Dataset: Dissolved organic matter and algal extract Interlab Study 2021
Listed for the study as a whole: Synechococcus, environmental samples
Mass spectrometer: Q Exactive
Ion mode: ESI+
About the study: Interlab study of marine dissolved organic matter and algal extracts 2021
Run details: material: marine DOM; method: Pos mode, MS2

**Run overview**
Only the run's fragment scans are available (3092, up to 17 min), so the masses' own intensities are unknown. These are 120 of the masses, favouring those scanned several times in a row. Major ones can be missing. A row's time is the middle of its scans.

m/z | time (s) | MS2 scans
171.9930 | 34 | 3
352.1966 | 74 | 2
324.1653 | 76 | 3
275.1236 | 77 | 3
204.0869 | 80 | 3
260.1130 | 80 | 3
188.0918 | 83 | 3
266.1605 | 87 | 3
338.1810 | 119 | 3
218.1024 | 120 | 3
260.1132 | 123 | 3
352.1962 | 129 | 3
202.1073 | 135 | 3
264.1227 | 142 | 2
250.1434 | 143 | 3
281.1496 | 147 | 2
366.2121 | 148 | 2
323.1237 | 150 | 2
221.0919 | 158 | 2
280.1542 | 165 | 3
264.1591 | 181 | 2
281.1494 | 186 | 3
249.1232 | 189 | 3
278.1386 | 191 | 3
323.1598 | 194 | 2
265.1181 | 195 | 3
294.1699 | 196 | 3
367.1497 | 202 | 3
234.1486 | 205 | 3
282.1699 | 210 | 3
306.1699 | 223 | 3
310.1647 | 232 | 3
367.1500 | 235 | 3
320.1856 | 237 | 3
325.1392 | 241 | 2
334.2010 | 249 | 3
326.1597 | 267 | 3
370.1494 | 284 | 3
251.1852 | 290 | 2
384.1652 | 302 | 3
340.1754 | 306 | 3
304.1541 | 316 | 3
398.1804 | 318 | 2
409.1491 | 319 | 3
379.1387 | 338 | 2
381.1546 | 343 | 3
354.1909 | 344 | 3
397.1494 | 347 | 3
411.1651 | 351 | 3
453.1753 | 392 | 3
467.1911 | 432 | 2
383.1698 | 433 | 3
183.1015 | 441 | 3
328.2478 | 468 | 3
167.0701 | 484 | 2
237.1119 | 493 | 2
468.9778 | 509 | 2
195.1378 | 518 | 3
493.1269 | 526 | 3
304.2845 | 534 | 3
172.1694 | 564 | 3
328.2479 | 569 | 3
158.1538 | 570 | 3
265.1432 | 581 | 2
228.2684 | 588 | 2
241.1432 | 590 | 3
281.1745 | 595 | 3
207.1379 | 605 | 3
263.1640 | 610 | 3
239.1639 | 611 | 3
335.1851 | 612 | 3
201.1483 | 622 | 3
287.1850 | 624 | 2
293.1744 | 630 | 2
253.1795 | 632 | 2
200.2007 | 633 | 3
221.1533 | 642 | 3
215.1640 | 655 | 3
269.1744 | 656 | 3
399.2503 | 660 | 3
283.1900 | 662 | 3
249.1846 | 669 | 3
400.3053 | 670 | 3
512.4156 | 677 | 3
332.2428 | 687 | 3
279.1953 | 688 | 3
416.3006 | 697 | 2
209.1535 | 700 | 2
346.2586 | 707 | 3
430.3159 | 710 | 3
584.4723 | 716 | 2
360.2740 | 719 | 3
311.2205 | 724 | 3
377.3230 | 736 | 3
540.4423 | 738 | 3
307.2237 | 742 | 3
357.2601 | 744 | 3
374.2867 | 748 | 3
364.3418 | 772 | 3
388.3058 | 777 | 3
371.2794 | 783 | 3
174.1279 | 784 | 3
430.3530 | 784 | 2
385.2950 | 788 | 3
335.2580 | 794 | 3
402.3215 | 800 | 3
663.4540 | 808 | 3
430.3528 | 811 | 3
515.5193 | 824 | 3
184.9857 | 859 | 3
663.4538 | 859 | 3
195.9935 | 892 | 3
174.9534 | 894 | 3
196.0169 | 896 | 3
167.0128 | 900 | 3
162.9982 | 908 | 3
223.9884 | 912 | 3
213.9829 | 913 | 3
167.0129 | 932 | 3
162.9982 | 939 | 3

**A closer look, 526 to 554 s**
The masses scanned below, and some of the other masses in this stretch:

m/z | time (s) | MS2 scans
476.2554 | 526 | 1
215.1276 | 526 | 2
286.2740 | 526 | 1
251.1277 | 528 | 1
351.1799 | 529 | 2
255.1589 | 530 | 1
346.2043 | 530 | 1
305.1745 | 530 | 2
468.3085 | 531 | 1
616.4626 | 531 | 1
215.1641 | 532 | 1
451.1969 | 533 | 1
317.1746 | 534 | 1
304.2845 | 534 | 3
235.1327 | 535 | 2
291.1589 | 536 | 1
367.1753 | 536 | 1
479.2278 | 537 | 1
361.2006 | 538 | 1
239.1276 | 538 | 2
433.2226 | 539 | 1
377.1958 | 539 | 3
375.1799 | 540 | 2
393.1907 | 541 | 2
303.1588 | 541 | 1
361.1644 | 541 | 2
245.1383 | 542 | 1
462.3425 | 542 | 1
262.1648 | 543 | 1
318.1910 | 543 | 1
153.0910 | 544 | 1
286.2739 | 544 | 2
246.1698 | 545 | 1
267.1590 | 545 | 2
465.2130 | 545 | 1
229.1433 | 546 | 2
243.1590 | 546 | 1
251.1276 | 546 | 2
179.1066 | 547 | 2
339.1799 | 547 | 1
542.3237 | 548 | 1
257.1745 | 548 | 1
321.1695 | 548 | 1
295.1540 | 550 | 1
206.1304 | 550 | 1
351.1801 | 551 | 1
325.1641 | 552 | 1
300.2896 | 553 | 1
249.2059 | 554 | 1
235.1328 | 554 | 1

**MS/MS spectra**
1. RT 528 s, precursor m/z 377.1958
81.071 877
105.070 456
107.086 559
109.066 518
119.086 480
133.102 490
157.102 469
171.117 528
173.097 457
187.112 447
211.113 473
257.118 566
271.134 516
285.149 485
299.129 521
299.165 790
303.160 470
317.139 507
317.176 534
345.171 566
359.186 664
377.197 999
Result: C21H29O6+; most likely C21H28O6 as [M+H]+. No structure assigned.
Annotated peaks:
81.071 = C6H9+
105.070 = C8H9+
107.086 = C8H11+
109.066 = C7H9O+
119.086 = C9H11+
157.102 = C12H13+
171.117 = C13H15+
173.097 = C12H13O+
187.112 = C13H15O+
211.113 = C15H15O+
257.118 = C16H17O3+
271.134 = C17H19O3+
285.149 = C18H21O3+ (loss of C3H8O3)
299.129 = C18H19O4+
299.165 = C19H23O3+ (loss of C2H6O3)
303.160 = C18H23O4+ (loss of C3H6O2)
317.139 = C18H21O5+ (loss of C3H8O)
317.176 = C19H25O4+ (loss of C2H4O2)
345.171 = C20H25O5+ (loss of CH4O)
359.186 = C21H27O5+ (loss of H2O)
377.197 = C21H29O6+ precursor

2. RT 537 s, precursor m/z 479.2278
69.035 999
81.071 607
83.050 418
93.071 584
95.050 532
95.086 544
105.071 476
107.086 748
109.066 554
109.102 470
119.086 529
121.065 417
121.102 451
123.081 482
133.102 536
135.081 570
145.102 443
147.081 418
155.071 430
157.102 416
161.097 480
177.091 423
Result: C25H35O9+; most likely C25H34O9 as [M+H]+. No structure assigned.
Annotated peaks:
69.035 = C4H5O+
81.071 = C6H9+
83.050 = C5H7O+
93.071 = C7H9+
95.050 = C6H7O+
95.086 = C7H11+
105.071 = C8H9+
107.086 = C8H11+
109.066 = C7H9O+
109.102 = C8H13+
119.086 = C9H11+
121.065 = C8H9O+
147.081 = C10H11O+
155.071 = C8H11O3+
157.102 = C12H13+
161.097 = C11H13O+
177.091 = C11H13O2+

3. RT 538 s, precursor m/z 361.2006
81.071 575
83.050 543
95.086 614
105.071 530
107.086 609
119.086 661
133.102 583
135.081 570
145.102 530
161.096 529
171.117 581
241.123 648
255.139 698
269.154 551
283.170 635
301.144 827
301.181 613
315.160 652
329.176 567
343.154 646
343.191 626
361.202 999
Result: The ion is C21H29O5+.
Annotated peaks:
81.071 = C6H9+
83.050 = C5H7O+
95.086 = C7H11+
105.071 = C8H9+
107.086 = C8H11+
119.086 = C9H11+
161.096 = C11H13O+
171.117 = C13H15+
241.123 = C16H17O2+
255.139 = C17H19O2+
269.154 = C18H21O2+ (loss of C3H8O3)
283.170 = C19H23O2+ (loss of C2H6O3)
301.144 = C18H21O4+ (loss of C3H8O)
301.181 = C19H25O3+ (loss of C2H4O2)
315.160 = C19H23O4+ (loss of C2H6O)
329.176 = C20H25O4+ (loss of CH4O)
343.191 = C21H27O4+ (loss of H2O)
361.202 = C21H29O5+ precursor

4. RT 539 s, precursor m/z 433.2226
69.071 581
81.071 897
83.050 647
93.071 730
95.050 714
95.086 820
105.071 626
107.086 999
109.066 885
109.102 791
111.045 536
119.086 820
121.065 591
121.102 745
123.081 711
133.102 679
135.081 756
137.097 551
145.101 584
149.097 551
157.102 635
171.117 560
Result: The ion is C24H33O7+.
Annotated peaks:
69.071 = C5H9+
81.071 = C6H9+
83.050 = C5H7O+
93.071 = C7H9+
95.050 = C6H7O+
95.086 = C7H11+
105.071 = C8H9+
107.086 = C8H11+
109.066 = C7H9O+
109.102 = C8H13+
111.045 = C6H7O2+
119.086 = C9H11+
121.065 = C8H9O+
137.097 = C9H13O+
149.097 = C10H13O+
157.102 = C12H13+
171.117 = C13H15+

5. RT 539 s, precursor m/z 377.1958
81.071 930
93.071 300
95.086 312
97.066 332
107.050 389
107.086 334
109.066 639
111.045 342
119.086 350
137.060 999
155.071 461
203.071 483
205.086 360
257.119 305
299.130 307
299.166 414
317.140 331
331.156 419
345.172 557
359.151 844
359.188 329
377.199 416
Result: The ion is C21H29O6+.
Annotated peaks:
81.071 = C6H9+
93.071 = C7H9+
95.086 = C7H11+
97.066 = C6H9O+
107.050 = C7H7O+
107.086 = C8H11+
109.066 = C7H9O+
111.045 = C6H7O2+
119.086 = C9H11+
137.060 = C8H9O2+
155.071 = C8H11O3+
203.071 = C12H11O3+
205.086 = C12H13O3+
257.119 = C16H17O3+
299.130 = C18H19O4+
299.166 = C19H23O3+ (loss of C2H6O3)
317.140 = C18H21O5+ (loss of C3H8O)
331.156 = C19H23O5+ (loss of C2H6O)
345.172 = C20H25O5+ (loss of CH4O)
359.188 = C21H27O5+ (loss of H2O)
377.199 = C21H29O6+ precursor

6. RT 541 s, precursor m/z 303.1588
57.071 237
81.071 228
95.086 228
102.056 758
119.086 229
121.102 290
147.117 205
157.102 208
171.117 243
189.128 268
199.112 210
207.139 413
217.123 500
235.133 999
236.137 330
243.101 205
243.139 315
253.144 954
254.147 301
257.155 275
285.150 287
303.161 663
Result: The ion is C18H23O4+.
Annotated peaks:
57.071 = C4H9+
81.071 = C6H9+
95.086 = C7H11+
119.086 = C9H11+
147.117 = C11H15+
157.102 = C12H13+
171.117 = C13H15+
189.128 = C13H17O+
199.112 = C14H15O+
207.139 = C13H19O2+ (loss of C5H4O2)
217.123 = C14H17O2+ (loss of C4H6O2)
235.133 = C14H19O3+ (loss of C4H4O)
243.139 = C16H19O2+ (loss of C2H4O2)
253.144 = C14H21O4+ (loss of C4H2)
257.155 = C17H21O2+ (loss of CH2O2)
285.150 = C18H21O3+ (loss of H2O)
303.161 = C18H23O4+ precursor

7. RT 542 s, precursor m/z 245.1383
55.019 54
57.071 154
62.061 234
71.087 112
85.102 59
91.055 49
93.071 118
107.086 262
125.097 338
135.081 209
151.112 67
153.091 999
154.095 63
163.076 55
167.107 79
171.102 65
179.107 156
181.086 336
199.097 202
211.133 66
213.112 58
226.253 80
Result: C12H21O5+; most likely C12H20O5 as [M+H]+. No structure assigned.
Annotated peaks:
55.019 = C3H3O+
57.071 = C4H9+
71.087 = C5H11+
85.102 = C6H13+
91.055 = C7H7+
93.071 = C7H9+
107.086 = C8H11+
125.097 = C8H13O+
151.112 = C10H15O+ (loss of C2H6O4)
153.091 = C9H13O2+ (loss of C3H8O3)
163.076 = C10H11O2+
167.107 = C10H15O2+ (loss of C2H6O3)
171.102 = C9H15O3+ (loss of C3H6O2)
179.107 = C11H15O2+
181.086 = C10H13O3+
199.097 = C10H15O4+ (loss of C2H6O)

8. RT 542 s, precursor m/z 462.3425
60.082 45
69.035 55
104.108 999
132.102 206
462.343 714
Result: Tentatively LDGCC 14:0, CCCCCCCCCCCCCC(=O)OCC(O)COC(OCC[N+](C)(C)C)C(=O)[O-] or a related isomer (C24H47NO7, [M+H]+).
Annotated peaks:
60.082 = C3H10N+
69.035 = C4H5O+
104.108 = C5H14NO+
132.102 = C6H14NO2+
462.343 = C24H48NO7+ precursor
Ranked candidates for C24H47NO7 [M+H]+:
LDGCC 14:0, CCCCCCCCCCCCCC(=O)OCC(O)COC(OCC[N+](C)(C)C)C(=O)[O-] 43%
none of these 57%

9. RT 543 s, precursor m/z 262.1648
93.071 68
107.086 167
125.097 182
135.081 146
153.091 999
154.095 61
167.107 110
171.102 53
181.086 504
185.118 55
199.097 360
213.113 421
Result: Comes out with scan 7, and together they fit one molecule, C12H20O5, as [M+H]+ there and [M+NH4]+ here. So this ion is probably C12H24NO5+.
Annotated peaks:
93.071 = C7H9+
107.086 = C8H11+
125.097 = C8H13O+
153.091 = C9H13O2+
167.107 = C10H15O2+
171.102 = C9H15O3+ (loss of C3H9NO2)
181.086 = C10H13O3+
185.118 = C10H17O3+ (loss of C2H7NO2)
199.097 = C10H15O4+
213.113 = C11H17O4+
Ranked candidates for C12H20O5 [M+NH4]+:
dimethyl 4-oxodecanedioate, COC(=O)CCCCCC(=O)CCC(=O)OC 42%
dimethyl 5-oxodecanedioate, COC(=O)CCCCC(=O)CCCC(=O)OC 4%
none of these 54%

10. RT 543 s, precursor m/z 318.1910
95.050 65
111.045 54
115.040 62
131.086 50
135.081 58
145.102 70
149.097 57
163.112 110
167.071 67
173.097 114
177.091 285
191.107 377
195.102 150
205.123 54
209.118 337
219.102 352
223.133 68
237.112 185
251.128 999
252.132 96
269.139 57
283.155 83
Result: C15H28NO6+; most likely C15H24O6 as [M+NH4]+. No structure assigned.
Annotated peaks:
95.050 = C6H7O+
111.045 = C6H7O2+
115.040 = C5H7O3+
131.086 = C10H11+
149.097 = C10H13O+
163.112 = C11H15O+
167.071 = C9H11O3+
173.097 = C12H13O+
191.107 = C12H15O2+
205.123 = C13H17O2+
209.118 = C12H17O3+
219.102 = C13H15O3+
237.112 = C13H17O4+
251.128 = C14H19O4+
269.139 = C14H21O5+
283.155 = C15H23O5+ (loss of H2O + NH3)

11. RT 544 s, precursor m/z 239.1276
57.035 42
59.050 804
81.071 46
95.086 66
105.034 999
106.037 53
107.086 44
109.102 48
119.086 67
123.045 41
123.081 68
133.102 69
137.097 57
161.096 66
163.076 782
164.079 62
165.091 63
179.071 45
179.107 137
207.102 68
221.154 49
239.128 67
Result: C13H19O4+; most likely C13H18O4 as [M+H]+. No structure assigned. Class: Benzene and substituted derivatives.
Annotated peaks:
57.035 = C3H5O+
59.050 = C3H7O+
81.071 = C6H9+
95.086 = C7H11+
105.034 = C7H5O+
107.086 = C8H11+
109.102 = C8H13+
119.086 = C9H11+
123.045 = C7H7O2+
137.097 = C9H13O+
161.096 = C11H13O+ (loss of C2H6O3)
163.076 = C10H11O2+ (loss of C3H8O2)
165.091 = C10H13O2+ (loss of C3H6O2)
179.071 = C10H11O3+ (loss of C3H8O)
179.107 = C11H15O2+ (loss of C2H4O2)
207.102 = C12H15O3+ (loss of CH4O)
239.128 = C13H19O4+ precursor
Ranked candidates for C13H18O4 [M+H]+:
1-(2-hydroxypropoxy)propan-2-yl benzoate, CC(O)COCC(C)OC(=O)c1ccccc1 10%
none of these 90%

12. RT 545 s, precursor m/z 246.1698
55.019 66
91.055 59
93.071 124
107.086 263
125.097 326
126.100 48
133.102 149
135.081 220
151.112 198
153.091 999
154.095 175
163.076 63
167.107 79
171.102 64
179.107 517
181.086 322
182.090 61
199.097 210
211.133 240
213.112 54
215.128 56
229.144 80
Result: C12H24NO4+; most likely C12H20O4 as [M+NH4]+. No structure assigned.
Annotated peaks:
55.019 = C3H3O+
91.055 = C7H7+
93.071 = C7H9+
107.086 = C8H11+
125.097 = C8H13O+
151.112 = C10H15O+
153.091 = C9H13O2+
167.107 = C10H15O2+
171.102 = C9H15O3+ (loss of C3H9NO)
179.107 = C11H15O2+
211.133 = C12H19O3+ (loss of H2O + NH3)
215.128 = C11H19O4+ (loss of CH5N)
229.144 = C12H21O4+ (loss of NH3)

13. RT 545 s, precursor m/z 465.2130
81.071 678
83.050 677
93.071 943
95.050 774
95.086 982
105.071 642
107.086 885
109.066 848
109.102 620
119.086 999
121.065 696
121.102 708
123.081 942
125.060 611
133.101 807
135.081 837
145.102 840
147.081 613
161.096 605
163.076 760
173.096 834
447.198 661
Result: C24H33O9+; most likely C24H32O9 as [M+H]+. No structure assigned.
Annotated peaks:
81.071 = C6H9+
83.050 = C5H7O+
93.071 = C7H9+
95.050 = C6H7O+
95.086 = C7H11+
105.071 = C8H9+
107.086 = C8H11+
109.066 = C7H9O+
109.102 = C8H13+
119.086 = C9H11+
121.065 = C8H9O+
125.060 = C7H9O2+
147.081 = C10H11O+
161.096 = C11H13O+
163.076 = C10H11O2+
173.096 = C12H13O+

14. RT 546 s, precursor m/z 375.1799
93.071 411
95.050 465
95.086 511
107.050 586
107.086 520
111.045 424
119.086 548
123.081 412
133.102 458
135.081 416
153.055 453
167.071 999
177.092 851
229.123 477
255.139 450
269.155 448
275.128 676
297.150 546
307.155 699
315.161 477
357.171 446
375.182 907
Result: The ion is C21H27O6+.
Annotated peaks:
93.071 = C7H9+
95.050 = C6H7O+
95.086 = C7H11+
107.050 = C7H7O+
107.086 = C8H11+
111.045 = C6H7O2+
119.086 = C9H11+
153.055 = C8H9O3+
167.071 = C9H11O3+
177.092 = C11H13O2+
229.123 = C15H17O2+
255.139 = C17H19O2+
269.155 = C18H21O2+
275.128 = C16H19O4+
297.150 = C19H21O3+ (loss of C2H6O3)
307.155 = C17H23O5+ (loss of C4H4O)
315.161 = C19H23O4+ (loss of C2H4O2)
357.171 = C21H25O5+ (loss of H2O)
375.182 = C21H27O6+ precursor

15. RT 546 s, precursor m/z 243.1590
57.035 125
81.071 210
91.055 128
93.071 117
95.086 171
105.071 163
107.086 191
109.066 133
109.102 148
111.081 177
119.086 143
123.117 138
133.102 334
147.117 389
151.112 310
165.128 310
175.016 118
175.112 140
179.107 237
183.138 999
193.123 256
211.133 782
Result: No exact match. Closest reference: Methyl jasmonate, CCC=CCC1C(=O)CCC1CC(=O)OC ([M+H]+ 225.1485), shifted by +18.0106 (+H2O). That gives C13H23O4+. The formula is firmer than the structure.
Annotated peaks:
57.035 = C3H5O+
81.071 = C6H9+
91.055 = C7H7+
93.071 = C7H9+
95.086 = C7H11+
105.071 = C8H9+
107.086 = C8H11+
109.066 = C7H9O+
109.102 = C8H13+
111.081 = C7H11O+
119.086 = C9H11+
123.117 = C9H15+
147.117 = C11H15+
151.112 = C10H15O+ (loss of C3H8O3)
165.128 = C11H17O+ (loss of C2H6O3)
175.112 = C12H15O+
183.138 = C11H19O2+ (loss of C2H4O2)
193.123 = C12H17O2+
211.133 = C12H19O3+ (loss of CH4O)

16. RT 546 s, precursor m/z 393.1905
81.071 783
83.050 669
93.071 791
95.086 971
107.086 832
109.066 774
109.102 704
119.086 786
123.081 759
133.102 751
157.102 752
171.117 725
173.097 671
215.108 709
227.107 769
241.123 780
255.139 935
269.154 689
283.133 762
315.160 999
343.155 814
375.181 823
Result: C21H29O7+; most likely C21H28O7 as [M+H]+. No structure assigned.
Annotated peaks:
81.071 = C6H9+
83.050 = C5H7O+
93.071 = C7H9+
95.086 = C7H11+
107.086 = C8H11+
109.066 = C7H9O+
109.102 = C8H13+
119.086 = C9H11+
157.102 = C12H13+
171.117 = C13H15+
173.097 = C12H13O+
215.108 = C14H15O2+
227.107 = C15H15O2+
241.123 = C16H17O2+
255.139 = C17H19O2+
269.154 = C18H21O2+
283.133 = C18H19O3+
315.160 = C19H23O4+ (loss of C2H6O3)
343.155 = C20H23O5+
375.181 = C21H27O6+ (loss of H2O)

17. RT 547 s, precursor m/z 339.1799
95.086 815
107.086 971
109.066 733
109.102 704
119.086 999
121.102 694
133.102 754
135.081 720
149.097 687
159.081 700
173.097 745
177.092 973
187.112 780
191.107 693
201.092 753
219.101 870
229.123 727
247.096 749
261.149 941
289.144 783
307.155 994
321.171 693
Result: The ion is C18H27O6+.
Annotated peaks:
95.086 = C7H11+
107.086 = C8H11+
109.066 = C7H9O+
109.102 = C8H13+
119.086 = C9H11+
149.097 = C10H13O+
159.081 = C11H11O+
173.097 = C12H13O+
177.092 = C11H13O2+
187.112 = C13H15O+
191.107 = C12H15O2+
229.123 = C15H17O2+
261.149 = C16H21O3+ (loss of C2H6O3)
289.144 = C17H21O4+
307.155 = C17H23O5+ (loss of CH4O)
321.171 = C18H25O5+ (loss of H2O)

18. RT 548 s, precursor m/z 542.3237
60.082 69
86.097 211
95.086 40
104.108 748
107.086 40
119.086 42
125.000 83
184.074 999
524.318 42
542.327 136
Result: Lipid: LPC 20:5 (C28H48NO7P, [M+H]+).
Annotated peaks:
60.082 = C3H10N+
86.097 = C5H12N+
95.086 = C7H11+
104.108 = C5H14NO+
107.086 = C8H11+
119.086 = C9H11+
125.000 = C2H6O4P+
184.074 = C5H15NO4P+
524.318 = C28H47NO6P+ (loss of H2O)
542.327 = C28H49NO7P+ precursor

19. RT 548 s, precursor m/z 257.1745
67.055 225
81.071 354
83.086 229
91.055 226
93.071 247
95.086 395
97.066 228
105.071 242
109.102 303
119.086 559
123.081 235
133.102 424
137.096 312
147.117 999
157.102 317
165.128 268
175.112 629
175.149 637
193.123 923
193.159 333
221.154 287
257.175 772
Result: C14H25O4+; most likely C14H24O4 as [M+H]+. No structure assigned.
Annotated peaks:
67.055 = C5H7+
81.071 = C6H9+
83.086 = C6H11+
91.055 = C7H7+
93.071 = C7H9+
95.086 = C7H11+
97.066 = C6H9O+
105.071 = C8H9+
109.102 = C8H13+
119.086 = C9H11+
137.096 = C9H13O+
147.117 = C11H15+
157.102 = C12H13+
165.128 = C11H17O+ (loss of C3H8O3)
175.112 = C12H15O+
175.149 = C13H19+
193.123 = C12H17O2+
193.159 = C13H21O+ (loss of CH2O2 + H2O)
221.154 = C14H21O2+ (loss of 2 H2O)
257.175 = C14H25O4+ precursor

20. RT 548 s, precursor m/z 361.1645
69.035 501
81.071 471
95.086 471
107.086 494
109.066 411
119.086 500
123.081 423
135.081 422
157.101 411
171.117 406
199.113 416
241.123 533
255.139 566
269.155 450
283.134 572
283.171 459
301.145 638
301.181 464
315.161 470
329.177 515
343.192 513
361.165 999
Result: The ion is C20H25O6+.
Annotated peaks:
69.035 = C4H5O+
81.071 = C6H9+
95.086 = C7H11+
107.086 = C8H11+
109.066 = C7H9O+
119.086 = C9H11+
157.101 = C12H13+
171.117 = C13H15+
199.113 = C14H15O+
241.123 = C16H17O2+
255.139 = C17H19O2+
269.155 = C18H21O2+ (loss of C2H4O4)
283.134 = C18H19O3+ (loss of C2H6O3)
283.171 = C19H23O2+ (loss of CH2O4)
301.145 = C18H21O4+ (loss of C2H4O2)
315.161 = C19H23O4+ (loss of CH2O2)
361.165 = C20H25O6+ precursor

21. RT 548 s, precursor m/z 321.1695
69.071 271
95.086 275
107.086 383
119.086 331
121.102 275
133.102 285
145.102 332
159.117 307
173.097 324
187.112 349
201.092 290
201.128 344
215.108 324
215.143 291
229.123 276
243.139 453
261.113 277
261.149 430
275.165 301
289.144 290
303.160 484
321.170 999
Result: The ion is C18H25O5+.
Annotated peaks:
69.071 = C5H9+
95.086 = C7H11+
107.086 = C8H11+
119.086 = C9H11+
159.117 = C12H15+
173.097 = C12H13O+
187.112 = C13H15O+
201.092 = C13H13O2+
201.128 = C14H17O+
215.108 = C14H15O2+
215.143 = C15H19O+
229.123 = C15H17O2+ (loss of C3H8O3)
243.139 = C16H19O2+ (loss of C2H6O3)
261.113 = C15H17O4+ (loss of C3H8O)
261.149 = C16H21O3+ (loss of C2H4O2)
275.165 = C17H23O3+ (loss of CH2O2)
289.144 = C17H21O4+ (loss of CH4O)
303.160 = C18H23O4+ (loss of H2O)
321.170 = C18H25O5+ precursor

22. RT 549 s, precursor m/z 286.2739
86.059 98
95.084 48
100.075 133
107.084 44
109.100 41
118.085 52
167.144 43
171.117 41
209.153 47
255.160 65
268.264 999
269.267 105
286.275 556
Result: C17H36NO2+; most likely C17H35NO2 as [M+H]+. No structure assigned.
Annotated peaks:
268.264 = C17H34NO+ (loss of H2O)
286.275 = C17H36NO2+ precursor

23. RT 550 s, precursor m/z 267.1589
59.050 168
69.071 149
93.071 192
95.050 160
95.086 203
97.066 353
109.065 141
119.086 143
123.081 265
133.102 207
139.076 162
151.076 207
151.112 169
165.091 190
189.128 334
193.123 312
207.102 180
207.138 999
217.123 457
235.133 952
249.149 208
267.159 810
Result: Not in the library, but it fragments like Methyl jasmonate (CCC=CCC1C(=O)CCC1CC(=O)OC) offset by +42.0106 = +C2H2O. That gives C15H22O4 ([M+H]+). The scaffold is a hypothesis.
Annotated peaks:
69.071 = C5H9+
93.071 = C7H9+
95.050 = C6H7O+
95.086 = C7H11+
97.066 = C6H9O+
109.065 = C7H9O+
119.086 = C9H11+
139.076 = C8H11O2+
151.076 = C9H11O2+
151.112 = C10H15O+
165.091 = C10H13O2+
189.128 = C13H17O+ (loss of C2H6O3)
193.123 = C12H17O2+ (loss of C3H6O2)
207.102 = C12H15O3+ (loss of C3H8O)
207.138 = C13H19O2+ (loss of C2H4O2)
217.123 = C14H17O2+
235.133 = C14H19O3+ (loss of CH4O)
249.149 = C15H21O3+ (loss of H2O)
267.159 = C15H23O4+ precursor

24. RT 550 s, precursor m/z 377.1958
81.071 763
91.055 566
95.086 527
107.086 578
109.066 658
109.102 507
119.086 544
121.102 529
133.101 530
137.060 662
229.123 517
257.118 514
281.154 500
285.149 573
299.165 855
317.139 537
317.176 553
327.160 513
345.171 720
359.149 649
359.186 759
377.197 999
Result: The ion is C21H29O6+. Class: Prenol lipids.
Annotated peaks:
81.071 = C6H9+
91.055 = C7H7+
95.086 = C7H11+
107.086 = C8H11+
109.066 = C7H9O+
109.102 = C8H13+
119.086 = C9H11+
137.060 = C8H9O2+
229.123 = C15H17O2+
257.118 = C16H17O3+
281.154 = C19H21O2+
285.149 = C18H21O3+ (loss of C3H8O3)
299.165 = C19H23O3+ (loss of C2H6O3)
317.139 = C18H21O5+ (loss of C3H8O)
317.176 = C19H25O4+ (loss of C2H4O2)
327.160 = C20H23O4+
345.171 = C20H25O5+ (loss of CH4O)
359.186 = C21H27O5+ (loss of H2O)
377.197 = C21H29O6+ precursor

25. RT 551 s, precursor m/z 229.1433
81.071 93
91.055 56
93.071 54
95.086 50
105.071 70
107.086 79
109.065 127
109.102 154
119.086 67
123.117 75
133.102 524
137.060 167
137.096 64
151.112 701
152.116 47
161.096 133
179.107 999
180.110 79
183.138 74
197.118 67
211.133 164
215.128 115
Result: Appears at about the same time as scan 12, and the two masses fit one molecule, C12H20O4, as [M+NH4]+ there and [M+H]+ here. That would make the ion C12H21O4+.
Annotated peaks:
81.071 = C6H9+
91.055 = C7H7+
93.071 = C7H9+
95.086 = C7H11+
105.071 = C8H9+
107.086 = C8H11+
109.065 = C7H9O+
109.102 = C8H13+
119.086 = C9H11+
123.117 = C9H15+
151.112 = C10H15O+ (loss of C2H6O3)
161.096 = C11H13O+
179.107 = C11H15O2+
183.138 = C11H19O2+ (loss of CH2O2)
197.118 = C11H17O3+ (loss of CH4O)
215.128 = C11H19O4+ (loss of CH2)

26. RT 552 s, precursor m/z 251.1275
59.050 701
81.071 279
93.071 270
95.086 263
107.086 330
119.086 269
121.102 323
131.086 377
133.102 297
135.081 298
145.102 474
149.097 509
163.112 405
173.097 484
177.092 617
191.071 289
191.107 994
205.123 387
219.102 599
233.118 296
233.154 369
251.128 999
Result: The ion is C14H19O4+.
Annotated peaks:
59.050 = C3H7O+
81.071 = C6H9+
93.071 = C7H9+
95.086 = C7H11+
107.086 = C8H11+
119.086 = C9H11+
131.086 = C10H11+
149.097 = C10H13O+
163.112 = C11H15O+ (loss of C3H4O3)
173.097 = C12H13O+ (loss of C2H6O3)
177.092 = C11H13O2+ (loss of C3H6O2)
191.071 = C11H11O3+ (loss of C3H8O)
191.107 = C12H15O2+ (loss of C2H4O2)
205.123 = C13H17O2+ (loss of CH2O2)
219.102 = C13H15O3+ (loss of CH4O)
233.118 = C14H17O3+ (loss of H2O)
251.128 = C14H19O4+ precursor

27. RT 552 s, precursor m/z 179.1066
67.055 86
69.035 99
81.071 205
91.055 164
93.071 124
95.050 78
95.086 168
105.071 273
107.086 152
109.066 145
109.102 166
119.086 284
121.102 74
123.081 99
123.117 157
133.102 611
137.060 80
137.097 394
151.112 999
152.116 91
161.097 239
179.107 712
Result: The ion is C11H15O2+.
Annotated peaks:
67.055 = C5H7+
69.035 = C4H5O+
81.071 = C6H9+ (loss of C5H6O2)
91.055 = C7H7+ (loss of C4H8O2)
93.071 = C7H9+ (loss of C4H6O2)
95.050 = C6H7O+ (loss of C5H8O)
95.086 = C7H11+ (loss of C4H4O2)
105.071 = C8H9+ (loss of C3H6O2)
107.086 = C8H11+ (loss of C3H4O2)
109.066 = C7H9O+ (loss of C4H6O)
109.102 = C8H13+ (loss of C3H2O2)
119.086 = C9H11+ (loss of C2H4O2)
123.117 = C9H15+ (loss of C2O2)
137.060 = C8H9O2+ (loss of C3H6)
137.097 = C9H13O+ (loss of C2H2O)
151.112 = C10H15O+ (loss of CO)
161.097 = C11H13O+ (loss of H2O)
179.107 = C11H15O2+ precursor

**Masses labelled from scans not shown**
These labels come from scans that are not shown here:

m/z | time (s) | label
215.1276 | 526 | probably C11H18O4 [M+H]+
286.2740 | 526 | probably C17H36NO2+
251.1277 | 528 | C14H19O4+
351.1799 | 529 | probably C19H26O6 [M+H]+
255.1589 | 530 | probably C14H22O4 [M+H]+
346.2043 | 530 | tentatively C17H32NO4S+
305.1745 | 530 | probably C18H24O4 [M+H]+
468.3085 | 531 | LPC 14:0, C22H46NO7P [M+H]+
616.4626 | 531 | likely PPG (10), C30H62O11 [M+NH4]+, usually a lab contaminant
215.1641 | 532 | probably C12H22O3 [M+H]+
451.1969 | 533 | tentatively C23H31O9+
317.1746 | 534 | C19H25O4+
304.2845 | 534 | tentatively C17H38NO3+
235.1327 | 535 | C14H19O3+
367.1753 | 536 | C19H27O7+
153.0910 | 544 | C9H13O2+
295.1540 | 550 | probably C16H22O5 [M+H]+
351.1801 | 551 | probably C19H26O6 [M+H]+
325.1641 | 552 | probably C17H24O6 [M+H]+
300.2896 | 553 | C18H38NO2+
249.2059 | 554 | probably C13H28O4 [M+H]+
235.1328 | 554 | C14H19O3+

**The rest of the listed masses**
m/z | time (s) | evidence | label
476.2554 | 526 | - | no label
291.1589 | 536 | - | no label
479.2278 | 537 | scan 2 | probably C25H34O9 [M+H]+
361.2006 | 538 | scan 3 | C21H29O5+
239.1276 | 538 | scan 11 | probably C13H18O4 [M+H]+
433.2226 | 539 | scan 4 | C24H33O7+
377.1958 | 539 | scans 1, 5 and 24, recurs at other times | probably C21H28O6 [M+H]+ (perhaps background, or a peak's tail)
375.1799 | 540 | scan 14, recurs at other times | C21H27O6+ (perhaps background, or a peak's tail)
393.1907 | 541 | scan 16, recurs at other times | probably C21H28O7 [M+H]+ (perhaps background, or a peak's tail)
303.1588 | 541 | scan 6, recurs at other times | C18H23O4+ (perhaps background, or a peak's tail)
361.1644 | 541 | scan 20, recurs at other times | C20H25O6+ (perhaps background, or a peak's tail)
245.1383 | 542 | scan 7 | probably C12H20O5 [M+H]+
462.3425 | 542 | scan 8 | tentatively LDGCC 14:0 or an isomer, C24H47NO7 [M+H]+
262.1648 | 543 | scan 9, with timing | probably [M+NH4]+ of the molecule that gives 245.1383 (C12H20O5)
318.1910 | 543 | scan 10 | probably C15H24O6 [M+NH4]+
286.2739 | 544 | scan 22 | probably C17H35NO2 [M+H]+
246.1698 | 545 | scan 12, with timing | probably [M+NH4]+ of the molecule that gives 229.1433 (C12H20O4)
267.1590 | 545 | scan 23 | probably C15H22O4 [M+H]+
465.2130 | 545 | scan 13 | probably C24H32O9 [M+H]+
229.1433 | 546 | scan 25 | probably C12H20O4 [M+H]+
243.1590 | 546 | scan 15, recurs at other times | C13H23O4+ (perhaps background, or a peak's tail)
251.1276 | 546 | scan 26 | C14H19O4+
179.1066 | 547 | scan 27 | C11H15O2+
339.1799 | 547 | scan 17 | C18H27O6+
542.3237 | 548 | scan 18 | LPC 20:5, C28H48NO7P [M+H]+
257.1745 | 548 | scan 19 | probably C14H24O4 [M+H]+
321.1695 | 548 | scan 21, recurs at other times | C18H25O5+ (perhaps background, or a peak's tail)
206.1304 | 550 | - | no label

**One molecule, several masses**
- At 542 s, 2 masses probably come from one molecule, C12H20O5: 245.1383 [M+H]+ and 262.1648 [M+NH4]+.
- At 546 s, 2 masses probably come from one molecule, C12H20O4: 229.1433 [M+H]+ and 246.1698 [M+NH4]+.